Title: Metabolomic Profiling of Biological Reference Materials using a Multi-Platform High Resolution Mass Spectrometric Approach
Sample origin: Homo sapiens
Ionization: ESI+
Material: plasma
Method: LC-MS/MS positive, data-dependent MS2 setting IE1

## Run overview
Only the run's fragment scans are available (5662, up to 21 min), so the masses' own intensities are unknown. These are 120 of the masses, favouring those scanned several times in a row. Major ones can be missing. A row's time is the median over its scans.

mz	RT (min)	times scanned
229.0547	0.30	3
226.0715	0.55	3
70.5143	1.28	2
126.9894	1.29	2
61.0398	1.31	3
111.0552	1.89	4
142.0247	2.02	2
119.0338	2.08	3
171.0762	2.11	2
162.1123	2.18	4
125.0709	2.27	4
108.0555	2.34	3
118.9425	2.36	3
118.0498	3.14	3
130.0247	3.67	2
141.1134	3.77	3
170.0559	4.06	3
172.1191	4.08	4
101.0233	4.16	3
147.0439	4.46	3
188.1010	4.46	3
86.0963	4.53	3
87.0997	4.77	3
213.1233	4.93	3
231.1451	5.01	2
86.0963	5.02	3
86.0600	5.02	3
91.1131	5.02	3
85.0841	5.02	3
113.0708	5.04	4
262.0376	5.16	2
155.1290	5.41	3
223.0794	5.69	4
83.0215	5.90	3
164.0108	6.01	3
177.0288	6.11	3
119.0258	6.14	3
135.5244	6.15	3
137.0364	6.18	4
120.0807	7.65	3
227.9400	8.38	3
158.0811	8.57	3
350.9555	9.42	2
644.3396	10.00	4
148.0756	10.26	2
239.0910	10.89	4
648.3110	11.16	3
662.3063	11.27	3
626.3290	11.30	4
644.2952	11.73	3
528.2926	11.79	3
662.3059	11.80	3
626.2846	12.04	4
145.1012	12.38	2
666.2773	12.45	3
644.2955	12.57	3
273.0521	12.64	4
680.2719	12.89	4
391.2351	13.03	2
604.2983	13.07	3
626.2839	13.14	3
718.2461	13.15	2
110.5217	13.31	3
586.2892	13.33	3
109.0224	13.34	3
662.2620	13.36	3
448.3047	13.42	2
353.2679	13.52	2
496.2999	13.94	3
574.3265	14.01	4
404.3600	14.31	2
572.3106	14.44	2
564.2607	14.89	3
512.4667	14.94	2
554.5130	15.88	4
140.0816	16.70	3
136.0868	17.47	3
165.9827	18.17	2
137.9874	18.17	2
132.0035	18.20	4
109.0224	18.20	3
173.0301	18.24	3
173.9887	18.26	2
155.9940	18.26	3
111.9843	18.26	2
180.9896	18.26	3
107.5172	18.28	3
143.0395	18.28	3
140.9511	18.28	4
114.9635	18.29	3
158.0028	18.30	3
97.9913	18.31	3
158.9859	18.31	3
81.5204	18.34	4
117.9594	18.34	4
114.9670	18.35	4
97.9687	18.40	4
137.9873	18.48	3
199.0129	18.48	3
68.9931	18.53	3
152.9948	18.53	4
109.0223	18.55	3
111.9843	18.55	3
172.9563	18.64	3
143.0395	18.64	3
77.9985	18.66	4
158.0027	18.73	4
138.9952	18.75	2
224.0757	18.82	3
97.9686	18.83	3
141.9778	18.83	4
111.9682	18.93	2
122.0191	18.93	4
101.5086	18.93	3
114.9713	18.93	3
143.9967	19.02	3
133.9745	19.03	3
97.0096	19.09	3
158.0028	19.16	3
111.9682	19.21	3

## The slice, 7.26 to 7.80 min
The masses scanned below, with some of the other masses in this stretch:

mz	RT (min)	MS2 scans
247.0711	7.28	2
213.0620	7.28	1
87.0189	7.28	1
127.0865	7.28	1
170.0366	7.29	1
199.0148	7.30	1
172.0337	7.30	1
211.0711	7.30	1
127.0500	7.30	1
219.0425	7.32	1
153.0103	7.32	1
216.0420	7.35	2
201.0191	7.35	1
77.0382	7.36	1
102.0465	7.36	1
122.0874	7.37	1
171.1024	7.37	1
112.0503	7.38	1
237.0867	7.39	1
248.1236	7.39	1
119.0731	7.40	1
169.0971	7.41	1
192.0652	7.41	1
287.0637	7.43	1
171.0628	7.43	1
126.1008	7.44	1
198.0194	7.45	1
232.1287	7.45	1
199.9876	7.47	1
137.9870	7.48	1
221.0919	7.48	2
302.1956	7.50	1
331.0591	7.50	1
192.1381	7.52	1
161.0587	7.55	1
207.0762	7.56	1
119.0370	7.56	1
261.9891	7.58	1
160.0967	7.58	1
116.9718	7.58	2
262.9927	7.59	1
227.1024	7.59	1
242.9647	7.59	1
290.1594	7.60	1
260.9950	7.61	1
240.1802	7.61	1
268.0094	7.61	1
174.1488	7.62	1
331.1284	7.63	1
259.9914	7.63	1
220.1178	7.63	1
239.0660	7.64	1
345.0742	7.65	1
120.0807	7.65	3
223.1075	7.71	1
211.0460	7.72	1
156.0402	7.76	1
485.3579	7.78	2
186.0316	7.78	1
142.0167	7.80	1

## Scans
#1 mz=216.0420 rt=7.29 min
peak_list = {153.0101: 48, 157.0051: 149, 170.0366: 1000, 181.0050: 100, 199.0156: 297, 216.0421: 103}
C9H10ClNO3, seen as [M+H]+. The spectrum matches 3-Chlorotyrosine, NC(Cc1ccc(O)c(Cl)c1)C(=O)O (MSI level 2). Class: Organic acids and derivatives > Carboxylic acids and derivatives.
Annotated peaks: 153.0101 = C8H6ClO+ (CH5NO2 lost); 157.0051 = C7H6ClO2+ (C2H5NO lost); 170.0366 = C8H9ClNO+ (CH2O2 lost); 181.0050 = C9H6ClO2+ (H2O + NH3 lost); 199.0156 = C9H8ClO3+ (NH3 lost); 216.0421 = precursor

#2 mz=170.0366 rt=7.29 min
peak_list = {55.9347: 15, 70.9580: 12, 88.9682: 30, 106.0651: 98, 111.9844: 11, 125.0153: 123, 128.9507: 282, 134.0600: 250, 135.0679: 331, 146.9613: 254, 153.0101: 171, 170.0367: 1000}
Composition C8H9ClNO+; not identified further. May be an in-source fragment. Confidence 1.00.
Annotated peaks: 106.0651 = C7H8N+ (CHClO lost); 125.0153 = C7H6Cl+ (CH3NO lost); 134.0600 = C8H8NO+ (HCl lost); 135.0679 = C8H9NO+•; 153.0101 = C8H6ClO+ (NH3 lost); 170.0367 = precursor

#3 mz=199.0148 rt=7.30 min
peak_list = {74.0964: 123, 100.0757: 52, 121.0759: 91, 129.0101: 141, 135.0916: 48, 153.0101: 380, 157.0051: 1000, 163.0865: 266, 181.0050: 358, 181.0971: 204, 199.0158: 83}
Comes out with scan 1, and together they fit one molecule, C9H10ClNO3, as [M+H]+ there and [M+H-NH3]+ here. So this ion is probably C9H8ClO3+.
Annotated peaks: 129.0101 = C6H6ClO+ (C3H2O2 lost); 153.0101 = C8H6ClO+ (CH2O2 lost); 157.0051 = C7H6ClO2+ (C2H2O lost); 181.0050 = C9H6ClO2+ (H2O lost); 199.0158 = precursor

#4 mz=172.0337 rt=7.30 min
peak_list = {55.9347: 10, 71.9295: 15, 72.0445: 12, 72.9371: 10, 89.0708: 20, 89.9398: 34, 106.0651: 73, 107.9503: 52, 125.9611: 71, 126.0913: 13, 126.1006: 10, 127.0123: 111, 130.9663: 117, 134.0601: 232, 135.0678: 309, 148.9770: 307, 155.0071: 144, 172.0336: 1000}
Composition C8H9ClNO+; not identified further. The selected precursor is its M+2 isotope peak.

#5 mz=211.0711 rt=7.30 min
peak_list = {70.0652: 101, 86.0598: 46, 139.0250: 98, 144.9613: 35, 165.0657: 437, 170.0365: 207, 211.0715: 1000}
C9H11N2O4+; most likely C9H10N2O4 as [M+H]+. No structure assigned. Confidence 0.71. Class: Carboxylic acids and derivatives.
Annotated peaks: 70.0652 = C4H8N+; 86.0598 = C4H8NO+; 165.0657 = C8H9N2O2+ (CH2O2 lost); 211.0715 = precursor

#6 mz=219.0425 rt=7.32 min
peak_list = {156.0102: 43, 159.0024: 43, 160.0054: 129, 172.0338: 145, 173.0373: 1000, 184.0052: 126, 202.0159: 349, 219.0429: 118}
Reads as iron adduct ion (FeC6H15N2O3+). Confidence 0.66.

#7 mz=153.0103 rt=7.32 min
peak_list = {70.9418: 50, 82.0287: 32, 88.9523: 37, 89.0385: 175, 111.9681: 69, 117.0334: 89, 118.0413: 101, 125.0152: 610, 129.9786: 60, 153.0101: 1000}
Composition C8H6ClO+; not identified further. Confidence 0.99.
Possible structures for C8H5ClO [M+H]+ (probability): 5% 2-chloro-5-ethynylphenol, C#Cc1ccc(Cl)c(O)c1; 5% 5-chloro-1-benzofuran, Clc1ccc2occc2c1; 90% something else
Annotated peaks: 89.0385 = C7H5+ (CHClO lost); 117.0334 = C8H5O+ (HCl lost); 118.0413 = C8H6O+•; 125.0152 = C7H6Cl+ (CO lost); 153.0101 = precursor

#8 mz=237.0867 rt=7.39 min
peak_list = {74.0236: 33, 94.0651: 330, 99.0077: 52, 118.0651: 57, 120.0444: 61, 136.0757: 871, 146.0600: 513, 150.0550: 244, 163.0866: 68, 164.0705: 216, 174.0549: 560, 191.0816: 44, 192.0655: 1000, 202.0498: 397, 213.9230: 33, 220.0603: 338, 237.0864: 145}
Neutral formula C11H12N2O4 ([M+H]+); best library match Formylkynurenine, SMILES OC(=O)C(N)CC(=O)c1ccccc1NC=O. Class: Organooxygen compounds.
Annotated peaks: 74.0236 = C2H4NO2+; 94.0651 = C6H8N+; 99.0077 = C4H3O3+; 118.0651 = C8H8N+; 120.0444 = C7H6NO+ (*c1ccccc1NC=O); 136.0757 = C8H10NO+; 146.0600 = C9H8NO+ (C2H5NO3 lost); 150.0550 = C8H8NO2+ (*C(=O)c1ccccc1NC=O); 163.0866 = C9H11N2O+ (C2H2O3 lost); 164.0705 = C9H10NO2+ (*CC(=O)c1ccccc1NC=O); 174.0549 = C10H8NO2+ (CH5NO2 lost); 191.0816 = C10H11N2O2+ (CH2O2 lost); 192.0655 = C10H10NO3+ (CH3NO lost); 202.0498 = C11H8NO3+ (H2O + NH3 lost); 220.0603 = C11H10NO4+ (NH3 lost); 237.0864 = precursor

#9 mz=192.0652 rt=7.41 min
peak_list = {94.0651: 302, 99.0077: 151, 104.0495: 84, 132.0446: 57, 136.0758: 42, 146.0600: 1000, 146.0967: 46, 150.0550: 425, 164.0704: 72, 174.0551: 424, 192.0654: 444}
Composition C10H10NO3+; not identified further. May be an in-source fragment. Confidence 1.00.
Annotated peaks: 94.0651 = C6H8N+ (C4H2O3 lost); 99.0077 = C4H3O3+ (C6H7N lost); 104.0495 = C7H6N+ (C3H4O3 lost); 132.0446 = C8H6NO+ (C2H4O2 lost); 136.0758 = C8H10NO+ (C2O2 lost); 146.0600 = C9H8NO+ (CH2O2 lost); 150.0550 = C8H8NO2+ (C2H2O lost); 164.0704 = C9H10NO2+ (CO lost); 174.0551 = C10H8NO2+ (H2O lost); 192.0654 = precursor

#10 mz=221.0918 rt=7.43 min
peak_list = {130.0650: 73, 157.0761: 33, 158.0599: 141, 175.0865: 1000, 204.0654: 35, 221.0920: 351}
C11H13N2O3+; most likely C11H12N2O3 as [M+H]+. No structure assigned. Confidence 0.97. Class: Indoles and derivatives.
Possible structures for C11H12N2O3 [M+H]+ (probability): 59% Oxindolylalanine, NC(CC1C(=O)Nc2ccccc21)C(=O)O; 4% O=C(O)C1CC2c3ccccc3NOC2N1; 4% 2-(3-amino-2-oxo-3,4-dihydro-1H-quinolin-4-yl)acetic acid, NC1C(=O)Nc2ccccc2C1CC(=O)O; 3% O=C(O)C1CC2(O)c3ccccc3NC2N1; 30% something else
Annotated peaks: 130.0650 = C9H8N+ (C2H5NO3 lost); 158.0599 = C10H8NO+ (CH5NO2 lost); 175.0865 = C10H11N2O+ (CH2O2 lost); 221.0920 = precursor

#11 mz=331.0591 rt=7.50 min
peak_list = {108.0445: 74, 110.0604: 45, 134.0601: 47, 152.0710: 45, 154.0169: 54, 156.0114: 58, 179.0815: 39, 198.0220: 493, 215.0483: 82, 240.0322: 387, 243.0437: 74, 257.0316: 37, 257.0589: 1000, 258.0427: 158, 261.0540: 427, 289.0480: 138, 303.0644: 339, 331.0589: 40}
C12H15N2O7S+; most likely C12H14N2O7S as [M+H]+. No structure assigned. Confidence 0.76.
Possible structures for C12H14N2O7S [M+H]+ (probability): 14% CC(=O)Nc1ccc(O)c(S(=O)(=O)CC(NC=O)C(=O)O)c1 (in silico); 86% something else
Annotated peaks: 108.0445 = C6H6NO+; 110.0604 = C6H8NO+; 134.0601 = C8H8NO+; 152.0710 = C8H10NO2+; 154.0169 = C3H8NO4S+; 156.0114 = C6H6NO2S+; 198.0220 = C8H8NO3S+; 215.0483 = C8H11N2O3S+; 240.0322 = C10H10NO4S+ (C2H5NO3 lost); 243.0437 = C9H11N2O4S+ (C3H4O3 lost); 257.0589 = C10H13N2O4S+ (C2H2O3 lost); 258.0427 = C10H12NO5S+ (C2H3NO2 lost); 261.0540 = C9H13N2O5S+ (C3H2O2 lost); 289.0480 = C10H13N2O6S+ (C2H2O lost); 303.0644 = C11H15N2O6S+ (CO lost); 331.0589 = precursor

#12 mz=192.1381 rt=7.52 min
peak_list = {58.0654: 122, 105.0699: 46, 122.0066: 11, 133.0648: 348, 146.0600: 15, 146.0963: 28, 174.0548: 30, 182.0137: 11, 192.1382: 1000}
Composition C12H18NO+; not identified further. Confidence 0.91.
Annotated peaks: 58.0654 = C3H8N+; 105.0699 = C8H9+ (C4H9NO lost); 133.0648 = C9H9O+ (C3H9N lost); 146.0963 = C10H12N+ (C2H6O lost); 192.1382 = precursor

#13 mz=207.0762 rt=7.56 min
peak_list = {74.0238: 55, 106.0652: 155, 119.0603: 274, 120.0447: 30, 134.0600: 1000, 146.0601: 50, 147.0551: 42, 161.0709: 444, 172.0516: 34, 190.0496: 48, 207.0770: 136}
C10H11N2O3+; most likely C10H10N2O3 as [M+H]+. No structure assigned. Confidence 0.87.
Possible structures for C10H10N2O3 [M+H]+ (probability): 50% 2-amino-3-(2,1-benzoxazol-3-yl)propanoic acid, NC(Cc1onc2ccccc12)C(=O)O; 50% something else
Annotated peaks: 74.0238 = C2H4NO2+; 106.0652 = C7H8N+; 119.0603 = C7H7N2+ (C3H4O3 lost); 134.0600 = C8H8NO+ (C2H3NO2 lost); 146.0601 = C9H8NO+ (CH3NO2 lost); 147.0551 = C8H7N2O+ (C2H4O2 lost); 161.0709 = C9H9N2O+ (CH2O2 lost); 190.0496 = C10H8NO3+ (NH3 lost); 207.0770 = precursor

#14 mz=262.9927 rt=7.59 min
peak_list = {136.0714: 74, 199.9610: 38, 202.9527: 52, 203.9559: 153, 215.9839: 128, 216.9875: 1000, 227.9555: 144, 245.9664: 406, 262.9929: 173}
Likely inorganic or metal-containing ion. Confidence 0.80.

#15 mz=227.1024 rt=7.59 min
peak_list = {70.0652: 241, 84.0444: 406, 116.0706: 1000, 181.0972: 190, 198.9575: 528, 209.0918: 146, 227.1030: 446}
[M+H]+ of C10H14N2O4; probably PyroGlu-Pro, O=C1CCC(C(=O)N2CCCC2C(=O)O)N1 or a near isomer. Confidence 0.80. Class: Carboxylic acids and derivatives.
Possible structures (probability): 28% PyroGlu-Pro, O=C1CCC(C(=O)N2CCCC2C(=O)O)N1 as [M+H]+; 6% Glu-Pro, NC(CCC(=O)O)C(=O)N1CCCC1C(=O)O as [M+H-H2O]+; 66% something else
Annotated peaks: 70.0652 = C4H8N+; 84.0444 = C4H6NO+; 116.0706 = C5H10NO2+; 181.0972 = C9H13N2O2+ (CH2O2 lost); 209.0918 = C10H13N2O3+ (H2O lost); 227.1030 = precursor

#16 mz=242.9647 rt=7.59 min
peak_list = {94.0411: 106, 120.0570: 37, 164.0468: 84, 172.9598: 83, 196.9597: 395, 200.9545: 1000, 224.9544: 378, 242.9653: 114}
C9H8BrO3+; most likely C9H7BrO3 as [M+H]+. No structure assigned. Confidence 0.87.
Annotated peaks: 94.0411 = C6H6O+•; 172.9598 = C6H6BrO+ (C3H2O2 lost); 196.9597 = C8H6BrO+ (CH2O2 lost); 200.9545 = C7H6BrO2+ (C2H2O lost); 224.9544 = C9H6BrO2+ (H2O lost); 242.9653 = precursor

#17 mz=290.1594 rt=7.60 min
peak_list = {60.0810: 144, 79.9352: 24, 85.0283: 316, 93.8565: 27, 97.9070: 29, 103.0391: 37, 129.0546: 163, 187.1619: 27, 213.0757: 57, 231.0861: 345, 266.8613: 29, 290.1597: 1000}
Fragments are those of a acylcarnitine. Mass fits CAR 6:1;O2, C13H23NO6, as [M+H]+.
Annotated peaks: 60.0810 = C3H10N+; 85.0283 = C4H5O2+; 103.0391 = C4H7O3+; 129.0546 = C6H9O3+; 213.0757 = C10H13O5+; 231.0861 = C10H15O6+ (C3H9N lost); 290.1597 = precursor

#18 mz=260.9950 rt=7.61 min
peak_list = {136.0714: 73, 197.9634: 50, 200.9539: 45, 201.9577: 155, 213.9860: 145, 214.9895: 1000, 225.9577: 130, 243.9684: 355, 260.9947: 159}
Composition C9H11BrNO3+; not identified further. The selected precursor is its M+1 isotope peak.

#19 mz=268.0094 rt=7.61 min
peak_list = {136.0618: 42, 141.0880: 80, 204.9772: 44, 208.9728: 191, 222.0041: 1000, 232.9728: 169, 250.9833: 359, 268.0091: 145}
Formula only (level 4): C11H9NO3S2, [M+H]+.
Annotated peaks: 208.9728 = C9H5O2S2+ (C2H5NO lost); 222.0041 = C10H8NOS2+ (CH2O2 lost); 250.9833 = C11H7O3S2+ (NH3 lost); 268.0091 = precursor

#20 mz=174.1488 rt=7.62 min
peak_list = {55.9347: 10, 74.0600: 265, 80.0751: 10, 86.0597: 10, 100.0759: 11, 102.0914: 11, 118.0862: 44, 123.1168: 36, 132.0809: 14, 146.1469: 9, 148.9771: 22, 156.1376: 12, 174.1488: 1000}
Tentatively CC1(C)CC(O)CC(C)(C)N1O (C9H19NO2, [M+H]+). Confidence 0.60. Class: Piperidines.
Possible structures for C9H19NO2 [M+H]+ (probability): 60% CC1(C)CC(O)CC(C)(C)N1O; 7% (1-hydroxy-2,2,5,5-tetramethylpyrrolidin-3-yl)methanol, CC1(C)CC(CO)C(C)(C)N1O; 5% 1-hydroxy-4-methoxy-2,2,6-trimethylpiperidine, COC1CC(C)N(O)C(C)(C)C1; 28% something else
Annotated peaks: 74.0600 = C3H8NO+; 100.0759 = C5H10NO+ (C4H10O lost); 102.0914 = C5H12NO+ (C4H8O lost); 118.0862 = C5H12NO2+ (C4H8 lost); 156.1376 = C9H18NO+ (H2O lost); 174.1488 = precursor

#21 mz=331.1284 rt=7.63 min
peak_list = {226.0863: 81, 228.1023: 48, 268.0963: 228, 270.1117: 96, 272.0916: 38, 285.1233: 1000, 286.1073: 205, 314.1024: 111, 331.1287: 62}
C17H19N2O5+; most likely C17H18N2O5 as [M+H]+. No structure assigned. Confidence 0.84. Class: Carboxylic acids and derivatives.
Annotated peaks: 226.0863 = C14H12NO2+; 228.1023 = C14H14NO2+; 268.0963 = C16H14NO3+ (CH5NO2 lost); 270.1117 = C16H16NO3+ (CH3NO2 lost); 285.1233 = C16H17N2O3+ (CH2O2 lost); 286.1073 = C16H16NO4+ (CH3NO lost); 314.1024 = C17H16NO5+ (NH3 lost); 331.1287 = precursor

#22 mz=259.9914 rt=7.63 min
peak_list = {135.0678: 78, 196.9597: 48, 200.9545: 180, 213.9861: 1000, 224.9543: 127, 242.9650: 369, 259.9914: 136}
Likely 3-Bromo-tyrosine, NC(Cc1ccc(O)c(Br)c1)C(=O)O (C9H10BrNO3, [M+H]+). Confidence 0.75. Class: Carboxylic acids and derivatives.
Possible structures for C9H10BrNO3 [M+H]+ (probability): 75% 3-Bromo-tyrosine, NC(Cc1ccc(O)c(Br)c1)C(=O)O; 25% something else
Annotated peaks: 196.9597 = C8H6BrO+ (CH5NO2 lost); 200.9545 = C7H6BrO2+ (C2H5NO lost); 213.9861 = C8H9BrNO+ (CH2O2 lost); 224.9543 = C9H6BrO2+ (H2O + NH3 lost); 242.9650 = C9H8BrO3+ (NH3 lost); 259.9914 = precursor

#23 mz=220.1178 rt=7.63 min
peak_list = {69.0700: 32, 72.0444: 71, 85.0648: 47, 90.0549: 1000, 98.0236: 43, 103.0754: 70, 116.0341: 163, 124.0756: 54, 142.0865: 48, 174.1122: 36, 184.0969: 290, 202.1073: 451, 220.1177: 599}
Neutral formula C9H17NO5 ([M+H]+); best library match pantothenic acid, SMILES CC(C)(CO)C(O)C(=O)NCCC(=O)O.
Annotated peaks: 69.0700 = C5H9+; 72.0444 = C3H6NO+; 85.0648 = C5H9O+; 90.0549 = C3H8NO2+; 98.0236 = C4H4NO2+; 103.0754 = C5H11O2+ (*C(O)C(C)(C)CO); 116.0341 = C4H6NO3+ (*C(=O)NCCC(=O)O); 124.0756 = C7H10NO+; 142.0865 = C7H12NO2+ (C2H6O3 lost); 174.1122 = C8H16NO3+ (CH2O2 lost); 184.0969 = C9H14NO3+ (2 H2O lost); 202.1073 = C9H16NO4+ (H2O lost); 220.1177 = precursor

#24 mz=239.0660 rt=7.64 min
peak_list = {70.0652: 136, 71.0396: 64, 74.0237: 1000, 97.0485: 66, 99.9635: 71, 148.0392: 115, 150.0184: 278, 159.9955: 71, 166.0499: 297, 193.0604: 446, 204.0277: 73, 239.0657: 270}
C10H11N2O5+; most likely C10H10N2O5 as [M+H]+. No structure assigned. Confidence 0.98. Class: Organooxygen compounds.
Possible structures for C10H10N2O5 [M+H]+ (probability): 41% 2-amino-4-(2-nitrophenyl)-4-oxobutanoic acid, NC(CC(=O)c1ccccc1[N+](=O)[O-])C(=O)O; 19% 2-amino-4-(3-nitrophenyl)-4-oxobutanoic acid, NC(CC(=O)c1cccc([N+](=O)[O-])c1)C(=O)O; 40% something else
Annotated peaks: 70.0652 = C4H8N+; 74.0237 = C2H4NO2+; 148.0392 = C8H6NO2+ (C2H5NO3 lost); 150.0184 = C7H4NO3+ (C3H7NO2 lost); 166.0499 = C8H8NO3+ (C2H3NO2 lost); 193.0604 = C9H9N2O3+ (CH2O2 lost); 239.0657 = precursor

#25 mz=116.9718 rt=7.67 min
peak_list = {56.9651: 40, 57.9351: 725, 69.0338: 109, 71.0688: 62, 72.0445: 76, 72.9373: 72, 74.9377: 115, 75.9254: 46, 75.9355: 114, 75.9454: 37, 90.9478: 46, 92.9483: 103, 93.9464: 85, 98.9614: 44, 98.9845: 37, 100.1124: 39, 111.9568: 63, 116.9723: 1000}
Likely inorganic or metal-containing ion. Confidence 0.80.

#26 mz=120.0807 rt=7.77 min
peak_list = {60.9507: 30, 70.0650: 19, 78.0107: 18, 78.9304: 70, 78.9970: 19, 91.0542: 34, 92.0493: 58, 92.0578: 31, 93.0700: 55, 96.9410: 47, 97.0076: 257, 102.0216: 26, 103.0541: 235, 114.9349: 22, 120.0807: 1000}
Composition C8H10N+; not identified further.

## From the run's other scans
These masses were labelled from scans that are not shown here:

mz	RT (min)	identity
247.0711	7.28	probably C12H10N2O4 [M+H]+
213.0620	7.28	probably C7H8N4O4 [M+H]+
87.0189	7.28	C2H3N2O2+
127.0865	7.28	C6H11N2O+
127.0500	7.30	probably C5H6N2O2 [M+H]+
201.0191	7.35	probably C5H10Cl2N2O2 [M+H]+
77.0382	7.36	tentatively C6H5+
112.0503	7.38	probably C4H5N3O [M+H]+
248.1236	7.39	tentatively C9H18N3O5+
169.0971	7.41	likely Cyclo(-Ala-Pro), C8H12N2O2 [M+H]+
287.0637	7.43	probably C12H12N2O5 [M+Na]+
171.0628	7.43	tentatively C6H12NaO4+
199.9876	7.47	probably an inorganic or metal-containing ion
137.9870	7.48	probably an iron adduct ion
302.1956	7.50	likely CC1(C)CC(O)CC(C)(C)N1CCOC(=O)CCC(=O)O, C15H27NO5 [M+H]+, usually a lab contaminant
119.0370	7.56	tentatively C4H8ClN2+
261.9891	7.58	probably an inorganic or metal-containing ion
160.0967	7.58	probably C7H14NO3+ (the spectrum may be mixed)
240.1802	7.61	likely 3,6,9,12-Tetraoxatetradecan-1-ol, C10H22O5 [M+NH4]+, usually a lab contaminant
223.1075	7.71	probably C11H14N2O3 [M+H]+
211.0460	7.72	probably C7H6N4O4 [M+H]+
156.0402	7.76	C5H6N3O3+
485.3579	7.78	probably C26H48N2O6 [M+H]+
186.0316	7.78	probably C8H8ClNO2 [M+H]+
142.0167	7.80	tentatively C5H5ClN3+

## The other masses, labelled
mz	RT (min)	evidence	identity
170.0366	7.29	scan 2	C8H9ClNO+
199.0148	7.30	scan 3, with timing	probably [M+H-NH3]+ of the molecule that gives 216.0420 (putatively 3-Chlorotyrosine)
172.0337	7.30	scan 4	perhaps an isotope peak of C8H9ClNO+
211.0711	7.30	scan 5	probably C9H10N2O4 [M+H]+
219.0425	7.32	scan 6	probably an iron adduct ion
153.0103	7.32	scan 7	C8H6ClO+
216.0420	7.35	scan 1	putatively 3-Chlorotyrosine, C9H10ClNO3 [M+H]+
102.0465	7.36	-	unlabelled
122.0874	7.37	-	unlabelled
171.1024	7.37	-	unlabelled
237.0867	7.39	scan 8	putatively Formylkynurenine, C11H12N2O4 [M+H]+
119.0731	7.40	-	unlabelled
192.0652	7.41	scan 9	C10H10NO3+
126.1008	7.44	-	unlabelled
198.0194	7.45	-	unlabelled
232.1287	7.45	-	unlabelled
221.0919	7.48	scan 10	probably C11H12N2O3 [M+H]+
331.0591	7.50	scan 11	probably C12H14N2O7S [M+H]+
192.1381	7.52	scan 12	C12H18NO+
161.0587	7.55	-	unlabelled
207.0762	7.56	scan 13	probably C10H10N2O3 [M+H]+
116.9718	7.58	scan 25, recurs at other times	probably an inorganic or metal-containing ion (perhaps background, or a peak's tail)
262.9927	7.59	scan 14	probably an inorganic or metal-containing ion
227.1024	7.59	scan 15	likely PyroGlu-Pro or an isomer, C10H14N2O4 [M+H]+
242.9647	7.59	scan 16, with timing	probably [M+H-NH3]+ of the molecule that gives 259.9914 (likely 3-Bromo-tyrosine)
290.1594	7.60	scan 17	CAR 6:1;O2, C13H23NO6 [M+H]+
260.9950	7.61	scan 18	perhaps an isotope peak of C9H11BrNO3+
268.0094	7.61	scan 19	probably C11H9NO3S2 [M+H]+
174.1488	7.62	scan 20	tentatively CC1(C)CC(O)CC(C)(C)N1O, C9H19NO2 [M+H]+
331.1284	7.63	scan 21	probably C17H18N2O5 [M+H]+
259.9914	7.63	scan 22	likely 3-Bromo-tyrosine, C9H10BrNO3 [M+H]+
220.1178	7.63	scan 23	putatively pantothenic acid, C9H17NO5 [M+H]+
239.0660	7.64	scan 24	probably C10H10N2O5 [M+H]+
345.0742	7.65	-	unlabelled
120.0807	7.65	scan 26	probably C8H10N+

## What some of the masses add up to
- At 7.35 min, 2 masses probably come from one molecule, putatively 3-Chlorotyrosine (C9H10ClNO3): 216.0420 [M+H]+ and 199.0148 [M+H-NH3]+.
- At 7.63 min, 2 masses probably come from one molecule, likely 3-Bromo-tyrosine (C9H10BrNO3): 259.9914 [M+H]+ and 242.9647 [M+H-NH3]+.